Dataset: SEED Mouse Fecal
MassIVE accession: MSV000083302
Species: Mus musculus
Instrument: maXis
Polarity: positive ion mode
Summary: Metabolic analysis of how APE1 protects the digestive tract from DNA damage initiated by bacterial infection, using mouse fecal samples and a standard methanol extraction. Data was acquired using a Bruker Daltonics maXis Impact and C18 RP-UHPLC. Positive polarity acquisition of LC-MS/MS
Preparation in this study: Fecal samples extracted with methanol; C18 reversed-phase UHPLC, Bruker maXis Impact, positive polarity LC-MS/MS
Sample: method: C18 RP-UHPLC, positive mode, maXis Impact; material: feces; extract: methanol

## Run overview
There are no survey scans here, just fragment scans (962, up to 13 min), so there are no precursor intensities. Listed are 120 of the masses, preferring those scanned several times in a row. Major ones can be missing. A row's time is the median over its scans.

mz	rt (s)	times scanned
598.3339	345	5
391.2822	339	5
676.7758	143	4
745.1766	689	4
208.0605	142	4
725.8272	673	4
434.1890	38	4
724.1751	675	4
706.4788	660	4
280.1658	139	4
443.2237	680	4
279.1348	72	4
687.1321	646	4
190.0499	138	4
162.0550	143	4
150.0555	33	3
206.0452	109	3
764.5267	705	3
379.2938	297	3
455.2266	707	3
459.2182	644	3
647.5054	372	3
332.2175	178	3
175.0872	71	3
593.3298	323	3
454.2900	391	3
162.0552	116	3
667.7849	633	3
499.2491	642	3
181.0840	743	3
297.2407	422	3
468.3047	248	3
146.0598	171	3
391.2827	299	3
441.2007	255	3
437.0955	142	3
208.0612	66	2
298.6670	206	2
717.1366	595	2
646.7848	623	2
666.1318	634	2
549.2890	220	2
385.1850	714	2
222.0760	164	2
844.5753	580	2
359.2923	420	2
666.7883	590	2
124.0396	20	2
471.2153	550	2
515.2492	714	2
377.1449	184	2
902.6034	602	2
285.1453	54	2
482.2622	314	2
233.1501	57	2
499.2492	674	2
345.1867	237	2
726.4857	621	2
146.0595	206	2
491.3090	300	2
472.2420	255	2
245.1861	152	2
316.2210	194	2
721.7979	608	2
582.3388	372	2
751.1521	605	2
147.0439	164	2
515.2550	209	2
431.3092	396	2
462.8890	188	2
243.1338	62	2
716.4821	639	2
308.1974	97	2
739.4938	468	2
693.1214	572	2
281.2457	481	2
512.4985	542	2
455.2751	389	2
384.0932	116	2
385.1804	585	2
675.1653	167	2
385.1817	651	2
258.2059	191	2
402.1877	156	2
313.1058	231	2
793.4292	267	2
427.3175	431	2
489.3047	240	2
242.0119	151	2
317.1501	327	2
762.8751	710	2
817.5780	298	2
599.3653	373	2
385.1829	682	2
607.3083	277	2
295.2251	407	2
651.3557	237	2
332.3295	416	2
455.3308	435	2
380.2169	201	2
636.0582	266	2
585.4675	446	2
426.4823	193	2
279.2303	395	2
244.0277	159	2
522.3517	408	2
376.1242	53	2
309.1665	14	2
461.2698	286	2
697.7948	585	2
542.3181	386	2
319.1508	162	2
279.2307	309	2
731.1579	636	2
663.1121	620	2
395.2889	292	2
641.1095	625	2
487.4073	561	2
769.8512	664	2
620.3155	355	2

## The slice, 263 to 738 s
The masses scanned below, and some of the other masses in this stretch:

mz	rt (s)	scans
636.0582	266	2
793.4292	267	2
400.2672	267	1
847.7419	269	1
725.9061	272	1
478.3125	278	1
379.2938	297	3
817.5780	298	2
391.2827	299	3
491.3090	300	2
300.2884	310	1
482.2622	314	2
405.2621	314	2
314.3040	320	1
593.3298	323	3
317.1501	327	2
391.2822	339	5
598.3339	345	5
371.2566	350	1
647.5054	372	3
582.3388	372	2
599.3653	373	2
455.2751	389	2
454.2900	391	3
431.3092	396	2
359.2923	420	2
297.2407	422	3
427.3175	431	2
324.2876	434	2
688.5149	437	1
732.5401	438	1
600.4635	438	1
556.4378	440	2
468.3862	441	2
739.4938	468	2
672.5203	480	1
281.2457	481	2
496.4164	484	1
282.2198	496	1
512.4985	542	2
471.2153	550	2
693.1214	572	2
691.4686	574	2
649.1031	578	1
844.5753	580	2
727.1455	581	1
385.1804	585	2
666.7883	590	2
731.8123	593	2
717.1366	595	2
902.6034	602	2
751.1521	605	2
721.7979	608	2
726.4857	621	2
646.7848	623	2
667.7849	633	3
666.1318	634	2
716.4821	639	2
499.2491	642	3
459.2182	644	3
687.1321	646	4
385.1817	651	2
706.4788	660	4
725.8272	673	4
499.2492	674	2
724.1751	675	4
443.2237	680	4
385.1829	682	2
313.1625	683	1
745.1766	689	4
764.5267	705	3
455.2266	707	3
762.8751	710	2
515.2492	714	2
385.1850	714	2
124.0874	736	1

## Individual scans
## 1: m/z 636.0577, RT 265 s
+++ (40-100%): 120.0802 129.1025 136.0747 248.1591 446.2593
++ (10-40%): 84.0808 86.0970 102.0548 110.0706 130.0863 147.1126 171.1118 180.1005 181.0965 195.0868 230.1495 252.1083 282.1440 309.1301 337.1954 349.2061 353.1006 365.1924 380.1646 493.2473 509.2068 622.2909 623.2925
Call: Low-mass fragments fit 102.0548 C4H8NO2+, 86.0970 C5H12N+, 84.0808 C5H10N+. Often a marker: 86.0970 (leucine or isoleucine immonium), 84.0808 (lysine or pipecolate immonium); isomers are possible.

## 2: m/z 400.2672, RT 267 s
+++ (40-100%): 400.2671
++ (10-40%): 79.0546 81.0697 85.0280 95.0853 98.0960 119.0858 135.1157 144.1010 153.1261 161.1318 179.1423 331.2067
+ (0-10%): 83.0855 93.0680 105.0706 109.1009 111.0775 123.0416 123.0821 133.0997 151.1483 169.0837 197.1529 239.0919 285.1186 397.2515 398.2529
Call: C21H38NO6+; most likely C21H37NO6 as [M+H]+. No structure assigned. (p = 0.80).
Peaks: 79.0546 = C6H7+ | 81.0697 = C6H9+ | 83.0855 = C6H11+ | 85.0280 = C4H5O2+ | 93.0680 = C7H9+ | 95.0853 = C7H11+ | 98.0960 = C6H12N+ | 105.0706 = C8H9+ | 109.1009 = C8H13+ | 119.0858 = C9H11+ | 133.0997 = C10H13+ | 135.1157 = C10H15+ | 144.1010 = C7H14NO2+ | 151.1483 = C11H19+ | 153.1261 = C10H17O+ | 161.1318 = C12H17+ | 169.0837 = C9H13O3+ | 179.1423 = C12H19O+ | 197.1529 = C12H21O2+ | 400.2671 = precursor

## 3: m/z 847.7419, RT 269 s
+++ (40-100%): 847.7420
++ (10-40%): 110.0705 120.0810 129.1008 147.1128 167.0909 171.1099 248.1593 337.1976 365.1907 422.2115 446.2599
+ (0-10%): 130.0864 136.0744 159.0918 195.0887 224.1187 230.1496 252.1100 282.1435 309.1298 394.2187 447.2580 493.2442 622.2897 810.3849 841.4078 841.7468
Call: Low-mass fragments fit 120.0810 C8H10N+. Often a marker: 120.0810 (phenylalanine immonium); isomers are possible.

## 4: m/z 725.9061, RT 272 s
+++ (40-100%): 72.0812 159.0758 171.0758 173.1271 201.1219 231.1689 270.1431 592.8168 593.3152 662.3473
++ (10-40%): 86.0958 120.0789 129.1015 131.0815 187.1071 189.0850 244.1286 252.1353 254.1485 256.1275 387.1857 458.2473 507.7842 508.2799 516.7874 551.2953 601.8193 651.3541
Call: Low-mass fragments fit 86.0958 C5H12N+, 72.0812 C4H10N+. Often a marker: 86.0958 (leucine or isoleucine immonium); isomers are possible.

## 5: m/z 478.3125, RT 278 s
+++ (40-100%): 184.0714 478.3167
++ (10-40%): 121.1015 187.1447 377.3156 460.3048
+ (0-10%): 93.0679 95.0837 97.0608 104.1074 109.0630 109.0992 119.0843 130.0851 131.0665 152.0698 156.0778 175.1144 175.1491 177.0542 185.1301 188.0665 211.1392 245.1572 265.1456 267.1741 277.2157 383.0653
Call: Precursor loses H2O to 460.3048. Low-mass fragments fit 121.1015 C9H13+, 104.1074 C5H14NO+.

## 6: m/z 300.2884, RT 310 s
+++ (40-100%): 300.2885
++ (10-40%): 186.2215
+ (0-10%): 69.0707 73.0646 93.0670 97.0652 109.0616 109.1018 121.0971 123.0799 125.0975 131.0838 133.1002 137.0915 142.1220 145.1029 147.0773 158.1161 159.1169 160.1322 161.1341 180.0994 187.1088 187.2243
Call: Composition C18H38NO2+; not identified further. (p = 0.99). Likely class: Fatty Acyls.
Structure candidates for C18H37NO2 [M]+, most likely first: 6-[decyl(dimethyl)azaniumyl]hexanoate, CCCCCCCCCC[N+](C)(C)CCCCCC(=O)[O-]: 0.16 | something else: 0.84
Peaks: 69.0707 = C5H9+ | 73.0646 = C4H9O+ | 97.0652 = C6H9O+ | 109.1018 = C8H13+ | 123.0799 = C8H11O+ | 133.1002 = C10H13+ | 142.1220 = C8H16NO+ | 158.1161 = C8H16NO2+ | 160.1322 = C8H18NO2+ | 186.2215 = C12H28N+ | 300.2885 = precursor

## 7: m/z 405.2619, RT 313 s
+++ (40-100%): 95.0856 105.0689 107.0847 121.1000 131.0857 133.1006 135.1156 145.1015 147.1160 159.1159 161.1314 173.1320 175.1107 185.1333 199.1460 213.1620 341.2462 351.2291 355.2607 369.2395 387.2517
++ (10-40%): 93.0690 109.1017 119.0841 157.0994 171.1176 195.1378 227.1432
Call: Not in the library, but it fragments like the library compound (CC(CCC(=O)O)C1CCC2C3C(O)CC4CC(=O)CCC4(C)C3CCC12C) offset by +13.9793 = +O -H2. (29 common, 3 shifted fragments) That gives C24H36O5 ([M+H]+). The link is tentative.
Peaks: 95.0856 = C7H11+ | 105.0689 = C8H9+ | 107.0847 = C8H11+ | 109.1017 = C8H13+ | 119.0841 = C9H11+ | 121.1000 = C9H13+ | 131.0857 = C10H11+ | 133.1006 = C10H13+ | 135.1156 = C10H15+ | 145.1015 = C11H13+ | 147.1160 = C11H15+ | 157.0994 = C12H13+ | 159.1159 = C12H15+ | 161.1314 = C12H17+ | 171.1176 = C13H15+ | 173.1320 = C13H17+ | 175.1107 = C12H15O+ | 185.1333 = C14H17+ | 195.1378 = C12H19O2+ | 199.1460 = C15H19+ | 213.1620 = C16H21+ | 227.1432 = C16H19O+ | 351.2291 = C24H31O2+ | 369.2395 = C24H33O3+ | 387.2517 = C24H35O4+

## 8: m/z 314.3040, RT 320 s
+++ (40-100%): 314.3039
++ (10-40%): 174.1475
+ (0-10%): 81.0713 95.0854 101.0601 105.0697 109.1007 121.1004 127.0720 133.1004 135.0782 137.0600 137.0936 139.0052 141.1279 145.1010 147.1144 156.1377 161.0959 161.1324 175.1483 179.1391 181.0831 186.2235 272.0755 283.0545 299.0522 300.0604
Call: Ion formula probably C19H40NO2+.

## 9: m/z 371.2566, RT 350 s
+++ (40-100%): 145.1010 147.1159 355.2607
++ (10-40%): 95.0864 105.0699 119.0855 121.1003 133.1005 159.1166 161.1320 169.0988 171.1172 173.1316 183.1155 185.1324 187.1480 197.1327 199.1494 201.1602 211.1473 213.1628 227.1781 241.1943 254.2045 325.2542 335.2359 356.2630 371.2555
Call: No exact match. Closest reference: Cygnocholic acid, CC(CCC(=O)O)C1CC(O)C2C3C(O)CC4CC(O)CCC4(C)C3CCC12C ([M+H-2H2O]+ 373.2737), shifted by -2.0157 (-H2). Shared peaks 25, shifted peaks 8. Ion formula C24H35O3+. The formula is firmer than the structure.
Peaks: 95.0864 = C7H11+ | 105.0699 = C8H9+ | 119.0855 = C9H11+ | 121.1003 = C9H13+ | 133.1005 = C10H13+ | 145.1010 = C11H13+ | 147.1159 = C11H15+ | 159.1166 = C12H15+ | 161.1320 = C12H17+ | 169.0988 = C13H13+ | 171.1172 = C13H15+ | 173.1316 = C13H17+ | 183.1155 = C14H15+ | 185.1324 = C14H17+ | 187.1480 = C14H19+ | 197.1327 = C15H17+ | 211.1473 = C16H19+ | 213.1628 = C16H21+ | 227.1781 = C17H23+ | 241.1943 = C18H25+ | 335.2359 = C24H31O+ | 371.2555 = precursor

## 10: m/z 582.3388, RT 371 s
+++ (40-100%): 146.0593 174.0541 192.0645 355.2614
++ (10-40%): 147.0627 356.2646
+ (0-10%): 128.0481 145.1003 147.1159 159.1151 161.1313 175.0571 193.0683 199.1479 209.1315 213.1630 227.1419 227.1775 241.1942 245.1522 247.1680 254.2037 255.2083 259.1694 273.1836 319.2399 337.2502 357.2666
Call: Composition C34H48NO7+; not identified further. Another ion of the same compound would help confirm this. (p = 0.96).
Peaks: 146.0593 = C9H8NO+ | 174.0541 = C10H8NO2+ | 192.0645 = C10H10NO3+ | 245.1522 = C16H21O2+ | 355.2614 = C24H35O2+

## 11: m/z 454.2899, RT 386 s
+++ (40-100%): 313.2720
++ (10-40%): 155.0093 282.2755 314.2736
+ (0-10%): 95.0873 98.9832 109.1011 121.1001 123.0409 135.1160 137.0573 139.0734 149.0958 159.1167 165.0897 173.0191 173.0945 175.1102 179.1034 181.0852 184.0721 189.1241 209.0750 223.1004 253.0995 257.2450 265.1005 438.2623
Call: Composition C21H45NO7P+; not identified further. (p = 0.99). Likely class: Glycerophospholipids.
Peaks: 98.9832 = H4O4P+ | 109.1011 = C8H13+ | 121.1001 = C9H13+ | 135.1160 = C10H15+ | 139.0734 = C8H11O2+ | 149.0958 = C10H13O+ | 155.0093 = C3H8O5P+ | 159.1167 = C12H15+ | 165.0897 = C10H13O2+ | 173.0191 = C3H10O6P+ | 173.0945 = C12H13O+ | 175.1102 = C12H15O+ | 181.0852 = C10H13O3+ | 184.0721 = C5H15NO4P+ | 257.2450 = C16H33O2+ | 282.2755 = C18H36NO+ | 313.2720 = C19H37O3+ | 438.2623 = C20H41NO7P+

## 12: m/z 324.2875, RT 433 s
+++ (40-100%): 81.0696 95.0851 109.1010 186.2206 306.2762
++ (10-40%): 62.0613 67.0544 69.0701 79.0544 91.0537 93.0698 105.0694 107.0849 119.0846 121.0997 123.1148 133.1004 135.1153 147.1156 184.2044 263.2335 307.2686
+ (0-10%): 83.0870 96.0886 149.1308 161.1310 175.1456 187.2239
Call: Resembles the [M+H]+ spectrum of FA 18:2 amide of glycine (m/z 338.2690); the precursor differs by +H2 -O. 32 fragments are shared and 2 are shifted. Ion C20H38NO2+, neutral C20H37NO2. The link is tentative.
Peaks: 62.0613 = C2H8NO+ | 69.0701 = C5H9+ | 79.0544 = C6H7+ | 81.0696 = C6H9+ | 91.0537 = C7H7+ | 93.0698 = C7H9+ | 95.0851 = C7H11+ | 105.0694 = C8H9+ | 107.0849 = C8H11+ | 109.1010 = C8H13+ | 119.0846 = C9H11+ | 121.0997 = C9H13+ | 123.1148 = C9H15+ | 133.1004 = C10H13+ | 135.1153 = C10H15+ | 147.1156 = C11H15+ | 149.1308 = C11H17+ | 161.1310 = C12H17+ | 263.2335 = C18H31O+

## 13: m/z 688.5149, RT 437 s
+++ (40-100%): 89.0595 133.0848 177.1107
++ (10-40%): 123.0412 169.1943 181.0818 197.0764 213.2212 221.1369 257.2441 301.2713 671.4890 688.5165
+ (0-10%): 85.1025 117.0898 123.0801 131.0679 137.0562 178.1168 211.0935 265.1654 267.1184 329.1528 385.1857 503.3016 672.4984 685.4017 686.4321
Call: C34H74NO12+; most likely C34H70O12 as [M+NH4]+. No structure assigned. (p = 0.83). Likely class: Organooxygen compounds.
Structure candidates for C34H70O12 [M+NH4]+, most likely first: CCCCCCCCCCCCOCCOCCOCCOCCOCCOCCOCCOCCOCCOCCOCCO: 0.48 | something else: 0.52
Peaks: 89.0595 = C4H9O2+ | 117.0898 = C6H13O2+ | 123.0801 = C8H11O+ | 133.0848 = C6H13O3+ | 169.1943 = C12H25+ | 177.1107 = C8H17O4+ | 211.0935 = C11H15O4+ | 213.2212 = C14H29O+ | 221.1369 = C10H21O5+ | 257.2441 = C16H33O2+ | 265.1654 = C12H25O6+ | 301.2713 = C18H37O3+ | 503.3016 = C22H47O12+ | 671.4890 = C34H71O12+ | 688.5165 = precursor

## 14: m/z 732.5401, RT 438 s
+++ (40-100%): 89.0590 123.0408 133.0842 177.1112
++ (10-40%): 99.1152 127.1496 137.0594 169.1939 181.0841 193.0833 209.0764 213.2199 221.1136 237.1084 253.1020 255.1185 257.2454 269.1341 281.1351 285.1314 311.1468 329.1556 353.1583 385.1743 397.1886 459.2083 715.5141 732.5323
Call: C36H78NO13+; most likely C36H74O13 as [M+NH4]+. No structure assigned. (p = 0.76).
Structure candidates for C36H74O13 [M+NH4]+, most likely first: CCCCCCCCCCCCOCCOCCOCCOCCOCCOCCOCCOCCOCCOCCOCCOCCO: 0.44 | CCCCCCOCCOCCOCCOCCOCCOCCOCCOCCOCCOCCOCCOCCOCCCCCC: 0.06 | CCCCCCCOCCOCCOCCOCCOCCOCCOCCOCCOCCOCCOCCOCCOCCCCC: 0.05 | CCCCCCCCCCCCC(O)COCCOCCOCCOCCOCCOCCOCCOCCOCCOCCOCCO: 0.04 | CCCCCCCCOCCOCCOCCOCCOCCOCCOCCOCCOCCOCCOCCOCCOCCCC: 0.04 | something else: 0.37
Peaks: 89.0590 = C4H9O2+ | 99.1152 = C7H15+ | 133.0842 = C6H13O3+ | 137.0594 = C8H9O2+ | 169.1939 = C12H25+ | 177.1112 = C8H17O4+ | 181.0841 = C10H13O3+ | 193.0833 = C11H13O3+ | 213.2199 = C14H29O+ | 257.2454 = C16H33O2+ | 281.1351 = C15H21O5+ | 285.1314 = C14H21O6+ | 311.1468 = C16H23O6+ | 329.1556 = C16H25O7+ | 353.1583 = C18H25O7+ | 715.5141 = C36H75O13+

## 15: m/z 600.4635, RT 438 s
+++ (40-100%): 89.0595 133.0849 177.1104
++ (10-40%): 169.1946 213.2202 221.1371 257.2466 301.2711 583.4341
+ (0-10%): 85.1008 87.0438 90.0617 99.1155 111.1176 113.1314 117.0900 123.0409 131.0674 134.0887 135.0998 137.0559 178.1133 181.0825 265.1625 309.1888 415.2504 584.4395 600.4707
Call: Formula C30H62O10, ion [M+NH4]+. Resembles Polidocanol (CCCCCCCCCCCCOCCOCCOCCOCCOCCOCCOCCOCCOCCO) but not peak for peak; possibly an isomer. The spectrum does not place double bonds or branches.
Peaks: 85.1008 = C6H13+ | 87.0438 = C4H7O2+ | 89.0595 = C4H9O2+ | 99.1155 = C7H15+ | 111.1176 = C8H15+ | 113.1314 = C8H17+ | 117.0900 = C6H13O2+ | 133.0849 = C6H13O3+ | 135.0998 = C6H15O3+ | 169.1946 = C12H25+ | 177.1104 = C8H17O4+ | 213.2202 = C14H29O+ | 221.1371 = C10H21O5+ | 257.2466 = C16H33O2+ | 265.1625 = C12H25O6+ | 301.2711 = C18H37O3+ | 309.1888 = C14H29O7+ | 415.2504 = C18H39O10+ | 600.4707 = precursor

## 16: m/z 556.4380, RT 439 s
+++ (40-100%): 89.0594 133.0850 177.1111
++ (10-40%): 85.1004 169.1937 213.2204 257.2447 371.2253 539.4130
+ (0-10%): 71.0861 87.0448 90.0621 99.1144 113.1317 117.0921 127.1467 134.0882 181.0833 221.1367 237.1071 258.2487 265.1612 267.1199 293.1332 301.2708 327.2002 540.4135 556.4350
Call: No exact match. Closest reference: Polidocanol, CCCCCCCCCCCCOCCOCCOCCOCCOCCOCCOCCOCCOCCO ([M+NH4]+ 600.4681), shifted by -44.0262 (-C2H4O). 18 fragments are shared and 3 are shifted. Likely C28H58O9, observed as [M+NH4]+. The link is tentative.
Peaks: 71.0861 = C5H11+ | 85.1004 = C6H13+ | 87.0448 = C4H7O2+ | 89.0594 = C4H9O2+ | 113.1317 = C8H17+ | 117.0921 = C6H13O2+ | 127.1467 = C9H19+ | 133.0850 = C6H13O3+ | 169.1937 = C12H25+ | 177.1111 = C8H17O4+ | 213.2204 = C14H29O+ | 221.1367 = C10H21O5+ | 257.2447 = C16H33O2+ | 265.1612 = C12H25O6+ | 301.2708 = C18H37O3+ | 327.2002 = C14H31O8+ | 371.2253 = C16H35O9+ | 539.4130 = C28H59O9+ | 556.4350 = precursor

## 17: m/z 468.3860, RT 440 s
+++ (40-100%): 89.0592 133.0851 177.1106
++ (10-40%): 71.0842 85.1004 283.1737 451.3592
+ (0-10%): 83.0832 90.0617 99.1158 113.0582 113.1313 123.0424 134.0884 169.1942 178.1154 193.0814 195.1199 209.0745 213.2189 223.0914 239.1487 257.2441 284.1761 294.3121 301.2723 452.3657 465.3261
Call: C24H54NO7+; most likely C24H50O7 as [M+NH4]+. No structure assigned. (p = 0.79).
Structure candidates for C24H50O7 [M+NH4]+, most likely first: Hexaethylene glycol monododecyl ether, CCCCCCCCCCCCOCCOCCOCCOCCOCCOCCO: 0.38 | CCCCCCCCCCC(C)OCCOCCOCCOCCOCCOCCO (in silico): 0.05 | something else: 0.57
Peaks: 71.0842 = C5H11+ | 85.1004 = C6H13+ | 99.1158 = C7H15+ | 113.0582 = C6H9O2+ | 113.1313 = C8H17+ | 169.1942 = C12H25+ | 195.1199 = C8H19O5+ | 213.2189 = C14H29O+ | 239.1487 = C10H23O6+ | 257.2441 = C16H33O2+ | 283.1737 = C12H27O7+ | 451.3592 = C24H51O7+

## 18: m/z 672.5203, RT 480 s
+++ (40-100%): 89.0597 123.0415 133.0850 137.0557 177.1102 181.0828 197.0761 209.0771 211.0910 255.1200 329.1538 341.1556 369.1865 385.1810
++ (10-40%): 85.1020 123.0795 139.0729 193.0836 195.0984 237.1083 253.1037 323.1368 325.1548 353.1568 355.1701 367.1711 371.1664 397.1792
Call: Low-mass fragments fit 89.0597 C4H9O2+, 85.1020 C6H13+. Often a marker: 89.0597 (polyethylene glycol unit); isomers are possible.

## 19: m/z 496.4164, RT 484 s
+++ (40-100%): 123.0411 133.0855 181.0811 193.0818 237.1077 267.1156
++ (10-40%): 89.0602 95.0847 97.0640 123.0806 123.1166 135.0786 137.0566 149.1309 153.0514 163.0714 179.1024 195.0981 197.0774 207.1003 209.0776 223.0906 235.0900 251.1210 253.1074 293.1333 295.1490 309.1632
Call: Low-mass fragments fit 123.1166 C9H15+, 89.0602 C4H9O2+. Often a marker: 89.0602 (polyethylene glycol unit); isomers are possible.

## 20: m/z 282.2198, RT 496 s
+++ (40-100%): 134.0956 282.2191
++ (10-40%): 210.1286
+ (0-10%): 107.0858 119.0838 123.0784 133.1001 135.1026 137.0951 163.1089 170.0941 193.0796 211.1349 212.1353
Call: Tentatively N-phenyl-4-(2,4,4-trimethylpentan-2-yl)aniline, CC(C)(C)CC(C)(C)c1ccc(Nc2ccccc2)cc1 (C20H27N, [M+H]+). (p = 0.55).
Structure candidates for C20H27N [M+H]+, most likely first: N-phenyl-4-(2,4,4-trimethylpentan-2-yl)aniline, CC(C)(C)CC(C)(C)c1ccc(Nc2ccccc2)cc1: 0.55 | DBDPA, CC(C)(C)c1ccc(Nc2ccc(C(C)(C)C)cc2)cc1: 0.10 | 4-(2-methylheptan-2-yl)-N-phenylaniline, CCCCCC(C)(C)c1ccc(Nc2ccccc2)cc1: 0.06 | something else: 0.29
Peaks: 107.0858 = C8H11+ | 119.0838 = C9H11+ | 133.1001 = C10H13+ | 134.0956 = C9H12N+ | 210.1286 = C15H16N+ | 282.2191 = precursor

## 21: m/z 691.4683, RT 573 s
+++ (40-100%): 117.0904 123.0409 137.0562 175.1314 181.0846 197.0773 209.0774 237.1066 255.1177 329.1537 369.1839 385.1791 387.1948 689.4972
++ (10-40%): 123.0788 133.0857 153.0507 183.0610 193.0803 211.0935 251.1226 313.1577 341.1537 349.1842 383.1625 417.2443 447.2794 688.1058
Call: Unknown.

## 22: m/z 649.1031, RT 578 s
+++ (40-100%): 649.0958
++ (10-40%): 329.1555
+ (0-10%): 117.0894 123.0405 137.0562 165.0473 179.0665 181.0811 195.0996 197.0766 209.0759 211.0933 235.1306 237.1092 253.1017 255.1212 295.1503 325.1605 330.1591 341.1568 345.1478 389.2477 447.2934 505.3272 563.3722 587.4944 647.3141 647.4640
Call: Candidate ion formulas, none certain: C26H26NaO18+, score 0.08.

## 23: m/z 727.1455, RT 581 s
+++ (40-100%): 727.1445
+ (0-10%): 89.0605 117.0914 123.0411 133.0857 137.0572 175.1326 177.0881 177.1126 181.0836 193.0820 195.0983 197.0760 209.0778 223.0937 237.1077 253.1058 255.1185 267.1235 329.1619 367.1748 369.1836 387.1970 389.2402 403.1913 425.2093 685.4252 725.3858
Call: Low-mass fragments fit 89.0605 C4H9O2+. Often a marker: 89.0605 (polyethylene glycol unit); isomers are possible.

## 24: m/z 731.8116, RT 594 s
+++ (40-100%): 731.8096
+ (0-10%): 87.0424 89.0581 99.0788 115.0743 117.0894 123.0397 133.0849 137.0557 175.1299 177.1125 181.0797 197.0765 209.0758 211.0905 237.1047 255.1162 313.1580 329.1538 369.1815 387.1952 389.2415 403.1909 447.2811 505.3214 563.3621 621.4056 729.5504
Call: Low-mass fragments fit 89.0581 C4H9O2+, 87.0424 C4H7O2+. Often a marker: 89.0581 (polyethylene glycol unit); isomers are possible.

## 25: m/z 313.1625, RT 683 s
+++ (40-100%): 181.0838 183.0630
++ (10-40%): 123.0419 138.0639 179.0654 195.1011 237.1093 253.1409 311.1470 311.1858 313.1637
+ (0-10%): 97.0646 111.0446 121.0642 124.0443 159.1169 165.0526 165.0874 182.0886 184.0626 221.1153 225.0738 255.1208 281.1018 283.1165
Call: C14H26NaO6+; most likely C14H26O6 as [M+Na]+. No structure assigned. (p = 0.76).
Peaks: 97.0646 = C6H9O+ | 111.0446 = C6H7O2+ | 121.0642 = C8H9O+ | 159.1169 = C12H15+ | 165.0874 = C8H14NaO2+ | 179.0654 = C8H12NaO3+ | 181.0838 = C8H14NaO3+ | 183.0630 = C7H12NaO4+ | 195.1011 = C11H15O3+ | 225.0738 = C9H14NaO5+ | 253.1409 = C12H22NaO4+ | 283.1165 = C12H20NaO6+ | 313.1637 = precursor

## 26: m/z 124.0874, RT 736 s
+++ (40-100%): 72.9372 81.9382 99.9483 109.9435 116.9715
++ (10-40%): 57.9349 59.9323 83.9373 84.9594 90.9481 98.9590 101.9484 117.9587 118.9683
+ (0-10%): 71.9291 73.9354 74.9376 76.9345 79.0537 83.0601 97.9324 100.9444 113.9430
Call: Ion formula probably C6H10N3+. This scan alone may not settle the call. Much of the strong signal is not assigned to this ion.

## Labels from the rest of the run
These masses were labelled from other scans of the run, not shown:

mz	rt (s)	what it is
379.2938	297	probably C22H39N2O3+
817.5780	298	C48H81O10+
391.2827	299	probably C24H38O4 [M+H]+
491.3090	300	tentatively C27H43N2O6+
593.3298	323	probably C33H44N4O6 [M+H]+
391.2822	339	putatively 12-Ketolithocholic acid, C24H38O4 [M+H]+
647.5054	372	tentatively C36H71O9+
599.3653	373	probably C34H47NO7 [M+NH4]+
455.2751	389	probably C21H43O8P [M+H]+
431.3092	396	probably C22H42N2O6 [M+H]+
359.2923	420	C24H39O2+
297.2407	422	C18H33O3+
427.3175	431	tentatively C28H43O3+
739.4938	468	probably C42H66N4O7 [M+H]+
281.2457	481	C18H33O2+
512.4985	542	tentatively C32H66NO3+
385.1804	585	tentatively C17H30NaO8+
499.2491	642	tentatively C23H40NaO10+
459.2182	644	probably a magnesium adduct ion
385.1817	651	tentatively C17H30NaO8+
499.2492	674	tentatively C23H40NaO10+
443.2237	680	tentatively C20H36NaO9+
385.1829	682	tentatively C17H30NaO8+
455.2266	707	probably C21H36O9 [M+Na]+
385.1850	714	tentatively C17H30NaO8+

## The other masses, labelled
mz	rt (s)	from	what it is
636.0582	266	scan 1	not assigned
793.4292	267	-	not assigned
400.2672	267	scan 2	probably C21H37NO6 [M+H]+
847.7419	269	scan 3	not assigned
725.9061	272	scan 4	not assigned
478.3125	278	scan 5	not assigned
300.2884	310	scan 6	C18H38NO2+
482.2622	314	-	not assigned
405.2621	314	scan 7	probably C24H36O5 [M+H]+
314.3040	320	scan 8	tentatively C19H40NO2+
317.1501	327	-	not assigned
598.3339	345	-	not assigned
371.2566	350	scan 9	C24H35O3+
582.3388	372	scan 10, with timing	probably [M+H]+ of the molecule that gives 599.3653 (C34H47NO7)
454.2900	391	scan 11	C21H45NO7P+
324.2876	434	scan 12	probably C20H37NO2 [M+H]+
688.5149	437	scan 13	probably C34H70O12 [M+NH4]+
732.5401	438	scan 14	probably C36H74O13 [M+NH4]+
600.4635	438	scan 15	tentatively Polidocanol or an isomer, C30H62O10 [M+NH4]+, usually a lab contaminant
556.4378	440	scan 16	probably C28H58O9 [M+NH4]+
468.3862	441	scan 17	probably C24H50O7 [M+NH4]+
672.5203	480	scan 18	not assigned
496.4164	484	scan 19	not assigned
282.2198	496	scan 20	tentatively N-phenyl-4-(2,4,4-trimethylpentan-2-yl)aniline, C20H27N [M+H]+, usually a lab contaminant
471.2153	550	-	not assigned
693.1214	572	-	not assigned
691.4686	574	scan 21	not assigned
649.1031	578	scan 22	not assigned
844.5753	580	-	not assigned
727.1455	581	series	likely a PEG-type polymer or detergent, in a series with steps of C2H4O
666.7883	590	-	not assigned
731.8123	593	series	likely a PEG-type polymer or detergent, in a series with steps of C2H4O
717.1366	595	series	likely a PEG-type polymer or detergent, in a series with steps of C2H4O
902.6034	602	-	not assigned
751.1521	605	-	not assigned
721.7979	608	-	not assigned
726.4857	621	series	likely a PEG-type polymer or detergent, in a series with steps of C2H4O
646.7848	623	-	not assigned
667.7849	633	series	likely a PEG-type polymer or detergent, in a series with steps of C2H4O
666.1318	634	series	likely a PEG-type polymer or detergent, in a series with steps of C2H4O
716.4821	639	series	likely a PEG-type polymer or detergent, in a series with steps of C2H4O
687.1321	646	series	likely a PEG-type polymer or detergent, in a series with steps of C2H4O
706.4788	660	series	likely a PEG-type polymer or detergent, in a series with steps of C2H4O
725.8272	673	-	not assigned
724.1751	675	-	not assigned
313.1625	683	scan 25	probably C14H26O6 [M+Na]+
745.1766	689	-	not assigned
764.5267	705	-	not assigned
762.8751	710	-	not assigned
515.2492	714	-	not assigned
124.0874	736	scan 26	tentatively C6H10N3+ (the spectrum may be mixed)

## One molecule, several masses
- At 373 s, 2 masses probably come from one molecule, C34H47NO7: 599.3653 [M+NH4]+ and 582.3388 [M+H]+.